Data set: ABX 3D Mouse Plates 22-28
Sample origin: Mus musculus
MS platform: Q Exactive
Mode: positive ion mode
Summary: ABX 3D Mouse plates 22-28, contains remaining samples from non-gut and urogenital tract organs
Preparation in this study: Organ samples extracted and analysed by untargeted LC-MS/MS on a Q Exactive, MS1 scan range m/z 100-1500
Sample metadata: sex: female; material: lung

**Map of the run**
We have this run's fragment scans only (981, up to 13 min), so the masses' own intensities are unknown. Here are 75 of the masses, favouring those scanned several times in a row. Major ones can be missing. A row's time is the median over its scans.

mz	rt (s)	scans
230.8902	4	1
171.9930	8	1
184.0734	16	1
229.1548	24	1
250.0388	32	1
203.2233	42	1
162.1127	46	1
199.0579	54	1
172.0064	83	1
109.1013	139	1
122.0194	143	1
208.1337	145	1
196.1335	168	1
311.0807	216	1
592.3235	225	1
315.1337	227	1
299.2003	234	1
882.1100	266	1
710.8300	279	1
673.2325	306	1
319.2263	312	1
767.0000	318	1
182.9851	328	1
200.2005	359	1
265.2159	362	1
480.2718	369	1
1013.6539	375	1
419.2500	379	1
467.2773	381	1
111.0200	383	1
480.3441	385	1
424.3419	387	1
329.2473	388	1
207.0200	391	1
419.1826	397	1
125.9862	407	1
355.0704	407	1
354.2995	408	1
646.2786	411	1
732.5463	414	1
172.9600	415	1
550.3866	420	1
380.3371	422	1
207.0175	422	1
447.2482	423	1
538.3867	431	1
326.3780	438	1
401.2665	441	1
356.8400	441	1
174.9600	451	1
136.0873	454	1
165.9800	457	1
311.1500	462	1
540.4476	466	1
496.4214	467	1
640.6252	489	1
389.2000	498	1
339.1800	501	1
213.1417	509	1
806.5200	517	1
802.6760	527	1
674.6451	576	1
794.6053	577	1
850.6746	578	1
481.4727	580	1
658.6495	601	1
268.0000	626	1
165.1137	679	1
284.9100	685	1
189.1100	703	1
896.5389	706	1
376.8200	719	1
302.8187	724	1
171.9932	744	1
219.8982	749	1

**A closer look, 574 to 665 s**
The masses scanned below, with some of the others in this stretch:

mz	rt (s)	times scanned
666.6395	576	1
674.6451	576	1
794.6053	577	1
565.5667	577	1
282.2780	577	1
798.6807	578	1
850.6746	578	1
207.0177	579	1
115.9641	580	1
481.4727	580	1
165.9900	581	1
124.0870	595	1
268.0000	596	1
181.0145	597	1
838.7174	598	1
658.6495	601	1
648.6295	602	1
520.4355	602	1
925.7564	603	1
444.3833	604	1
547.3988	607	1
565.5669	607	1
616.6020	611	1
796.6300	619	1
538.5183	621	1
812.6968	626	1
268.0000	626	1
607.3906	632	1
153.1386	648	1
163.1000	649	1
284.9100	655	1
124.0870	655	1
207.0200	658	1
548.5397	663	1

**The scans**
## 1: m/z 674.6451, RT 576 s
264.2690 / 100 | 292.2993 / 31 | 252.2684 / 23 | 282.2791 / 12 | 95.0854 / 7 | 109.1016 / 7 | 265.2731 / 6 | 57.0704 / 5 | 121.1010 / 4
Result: ceramide; Cer 44:3;O2; C44H83NO3; [M+H]+.
Peak formulas, by exact mass:
m/z 57.0704 C4H9+
m/z 95.0854 C7H11+
m/z 109.1016 C8H13+
m/z 121.1010 C9H13+
m/z 252.2684 C17H34N+
m/z 264.2690 C18H34N+
m/z 282.2791 C18H36NO+
m/z 292.2993 C20H38N+

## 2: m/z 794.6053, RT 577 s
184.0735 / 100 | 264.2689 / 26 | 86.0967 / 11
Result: Level 3: PC O-38:5 | C46H84NO7P | [M+H]+.
Peak formulas, by exact mass:
m/z 86.0967 C5H12N+
m/z 184.0735 C5H15NO4P+
m/z 264.2689 C18H34N+

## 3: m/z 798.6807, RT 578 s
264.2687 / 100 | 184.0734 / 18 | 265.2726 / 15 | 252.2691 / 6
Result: [M+H]+ of HexCer 18:1;O2/23:0, C47H91NO8 (rule-based lipid annotation). Double-bond positions are not determined.
Peak formulas, by exact mass:
m/z 252.2691 C17H34N+
m/z 264.2687 C18H34N+

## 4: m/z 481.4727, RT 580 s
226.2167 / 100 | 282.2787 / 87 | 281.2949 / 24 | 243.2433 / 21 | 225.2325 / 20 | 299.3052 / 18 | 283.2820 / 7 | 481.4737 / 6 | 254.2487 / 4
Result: Likely formula C30H60N2O2 ([M+H]+, ion C30H61N2O2+).
Peak formulas, by exact mass:
m/z 225.2325 C14H29N2+
m/z 226.2167 C14H28NO+
m/z 243.2433 C14H31N2O+
m/z 254.2487 C16H32NO+
m/z 281.2949 C18H37N2+
m/z 282.2787 C18H36NO+
m/z 299.3052 C18H39N2O+
m/z 481.4737 C30H61N2O2+ precursor
Candidates for C30H60N2O2 [M+H]+, with the chance of each:
0.18 CCCCCCCCCCCCCCCC(=O)NCCNC(=O)CCCCCCCCCCC (in silico)
0.82 other

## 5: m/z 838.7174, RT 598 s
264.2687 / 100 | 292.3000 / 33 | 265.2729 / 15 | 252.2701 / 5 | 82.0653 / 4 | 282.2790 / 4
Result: [M+H]+ of HexCer 44:2;O2, C50H95NO8 (rule-based lipid annotation). Sum composition; the individual chains are not resolved.
Peak formulas, by exact mass:
m/z 82.0653 C5H8N+
m/z 264.2687 C18H34N+
m/z 282.2790 C18H36NO+
m/z 292.3000 C20H38N+

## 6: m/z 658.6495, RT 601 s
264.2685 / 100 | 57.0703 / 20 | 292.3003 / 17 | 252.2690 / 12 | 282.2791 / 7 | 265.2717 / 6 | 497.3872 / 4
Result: The fragments point to ceramide: Cer 18:1;O2/26:1, C44H85NO3, [M+H-H2O]+. Double-bond positions are not determined.
Peak formulas, by exact mass:
m/z 57.0703 C4H9+
m/z 252.2690 C17H34N+
m/z 264.2685 C18H34N+
m/z 282.2791 C18H36NO+
m/z 292.3003 C20H38N+

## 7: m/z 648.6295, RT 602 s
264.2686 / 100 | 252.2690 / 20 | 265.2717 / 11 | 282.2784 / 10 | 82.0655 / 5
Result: Level 3: Cer 18:1;O2/24:1 | C42H81NO3 | [M+H]+. Double-bond positions are not determined.
Peak formulas, by exact mass:
m/z 82.0655 C5H8N+
m/z 252.2690 C17H34N+
m/z 264.2686 C18H34N+
m/z 282.2784 C18H36NO+

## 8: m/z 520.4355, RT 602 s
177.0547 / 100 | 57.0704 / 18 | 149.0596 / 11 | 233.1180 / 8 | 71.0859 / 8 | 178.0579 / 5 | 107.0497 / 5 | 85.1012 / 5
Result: Likely formula C32H54O4 ([M+NH4]+, ion C32H58NO4+).
Peak formulas, by exact mass:
m/z 57.0704 C4H9+
m/z 71.0859 C5H11+
m/z 85.1012 C6H13+
m/z 107.0497 C7H7O+
m/z 149.0596 C9H9O2+
m/z 177.0547 C10H9O3+
m/z 233.1180 C14H17O3+

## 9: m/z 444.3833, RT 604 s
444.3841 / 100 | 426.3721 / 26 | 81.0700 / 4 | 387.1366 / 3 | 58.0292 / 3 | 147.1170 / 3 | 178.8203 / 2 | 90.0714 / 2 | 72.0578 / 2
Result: The ion is C29H50NO2+.
Peak formulas, by exact mass:
m/z 58.0292 C2H4NO+
m/z 81.0700 C6H9+
m/z 147.1170 C11H15+
m/z 426.3721 C29H48NO+ (loss of H2O)
m/z 444.3841 C29H50NO2+ precursor

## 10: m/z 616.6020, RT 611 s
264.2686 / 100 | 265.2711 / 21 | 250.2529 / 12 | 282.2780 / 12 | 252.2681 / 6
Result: Fragments are those of a ceramide. Mass fits Cer 18:1;O2/23:1, C41H79NO3, as [M+H-H2O]+.
Peak formulas, by exact mass:
m/z 250.2529 C17H32N+
m/z 252.2681 C17H34N+
m/z 264.2686 C18H34N+

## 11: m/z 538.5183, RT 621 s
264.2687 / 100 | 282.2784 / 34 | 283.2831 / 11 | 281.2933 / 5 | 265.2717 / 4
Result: Lipid: Cer 18:1;O2/16:0 (C34H67NO3, [M+H]+).
Peak formulas, by exact mass:
m/z 264.2687 C18H34N+
m/z 282.2784 C18H36NO+

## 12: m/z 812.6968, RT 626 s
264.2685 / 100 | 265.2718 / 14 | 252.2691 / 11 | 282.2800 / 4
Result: Lipid: HexCer 18:1;O2/24:0 (C48H93NO8, [M+H]+).
Peak formulas, by exact mass:
m/z 252.2691 C17H34N+
m/z 264.2685 C18H34N+
m/z 282.2800 C18H36NO+

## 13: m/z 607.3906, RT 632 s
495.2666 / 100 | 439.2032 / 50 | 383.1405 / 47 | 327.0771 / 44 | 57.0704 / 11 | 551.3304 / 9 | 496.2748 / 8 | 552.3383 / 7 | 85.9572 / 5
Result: Likely formula C38H55O4P ([M+H]+, ion C38H56O4P+). Class: Organic phosphoric acids and derivatives.
Peak formulas, by exact mass:
m/z 57.0704 C4H9+
m/z 327.0771 C18H16O4P+
m/z 383.1405 C22H24O4P+
m/z 439.2032 C26H32O4P+
m/z 495.2666 C30H40O4P+
m/z 551.3304 C34H48O4P+ (loss of C4H8)
Candidates for C38H55O4P [M+H]+, with the chance of each:
0.15 CC(C)(C)c1ccc(OP(=O)(Oc2ccc(C(C)(C)C)cc2C(C)(C)C)Oc2ccc(C(C)(C)C)cc2C(C)(C)C)cc1 (in silico)
0.14 (2-tert-butylphenyl) bis(2,4-ditert-butylphenyl) phosphate, CC(C)(C)c1ccc(OP(=O)(Oc2ccccc2C(C)(C)C)Oc2ccc(C(C)(C)C)cc2C(C)(C)C)c(C(C)(C)C)c1
0.71 other

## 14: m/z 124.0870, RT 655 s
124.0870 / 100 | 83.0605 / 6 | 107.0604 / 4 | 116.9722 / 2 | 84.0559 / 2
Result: The ion is C6H10N3+. Class: Diazines.
Peak formulas, by exact mass:
m/z 83.0605 C4H7N2+ (loss of C2H3N)
m/z 84.0559 C3H6N3+ (loss of C3H4)
m/z 107.0604 C6H7N2+ (loss of NH3)
m/z 124.0870 C6H10N3+ precursor

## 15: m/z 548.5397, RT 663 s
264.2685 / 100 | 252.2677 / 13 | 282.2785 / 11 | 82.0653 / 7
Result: The fragments point to ceramide: Cer 18:1;O2/18:0, C36H71NO3, [M+H-H2O]+.
Peak formulas, by exact mass:
m/z 82.0653 C5H8N+
m/z 252.2677 C17H34N+
m/z 264.2685 C18H34N+
m/z 282.2785 C18H36NO+

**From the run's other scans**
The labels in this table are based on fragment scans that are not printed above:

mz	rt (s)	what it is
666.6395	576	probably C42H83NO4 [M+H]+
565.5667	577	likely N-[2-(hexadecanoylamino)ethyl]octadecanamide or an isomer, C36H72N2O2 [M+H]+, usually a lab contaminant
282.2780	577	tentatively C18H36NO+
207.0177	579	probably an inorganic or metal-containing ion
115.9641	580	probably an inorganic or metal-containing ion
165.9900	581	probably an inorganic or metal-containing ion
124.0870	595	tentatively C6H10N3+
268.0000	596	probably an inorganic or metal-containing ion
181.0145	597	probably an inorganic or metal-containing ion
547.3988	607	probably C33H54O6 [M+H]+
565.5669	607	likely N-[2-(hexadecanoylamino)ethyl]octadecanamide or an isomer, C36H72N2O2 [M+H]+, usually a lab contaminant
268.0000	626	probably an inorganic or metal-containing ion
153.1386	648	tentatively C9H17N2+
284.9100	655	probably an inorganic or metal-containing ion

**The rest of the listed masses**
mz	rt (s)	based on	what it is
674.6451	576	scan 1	Cer 44:3;O2, C44H83NO3 [M+H]+
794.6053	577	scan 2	PC O-38:5, C46H84NO7P [M+H]+
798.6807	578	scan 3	HexCer 18:1;O2/23:0, C47H91NO8 [M+H]+
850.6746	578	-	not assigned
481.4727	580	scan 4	probably C30H60N2O2 [M+H]+
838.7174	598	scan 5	HexCer 44:2;O2, C50H95NO8 [M+H]+
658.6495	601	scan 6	Cer 18:1;O2/26:1, C44H85NO3 [M+H-H2O]+
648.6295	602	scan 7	Cer 18:1;O2/24:1, C42H81NO3 [M+H]+
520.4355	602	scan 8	probably C32H54O4 [M+NH4]+
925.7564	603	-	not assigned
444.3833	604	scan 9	C29H50NO2+
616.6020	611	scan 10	Cer 18:1;O2/23:1, C41H79NO3 [M+H-H2O]+
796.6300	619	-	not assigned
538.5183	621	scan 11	Cer 18:1;O2/16:0, C34H67NO3 [M+H]+
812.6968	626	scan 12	HexCer 18:1;O2/24:0, C48H93NO8 [M+H]+
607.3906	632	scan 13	probably C38H55O4P [M+H]+
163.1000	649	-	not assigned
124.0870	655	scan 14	C6H10N3+
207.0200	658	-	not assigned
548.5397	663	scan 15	Cer 18:1;O2/18:0, C36H71NO3 [M+H-H2O]+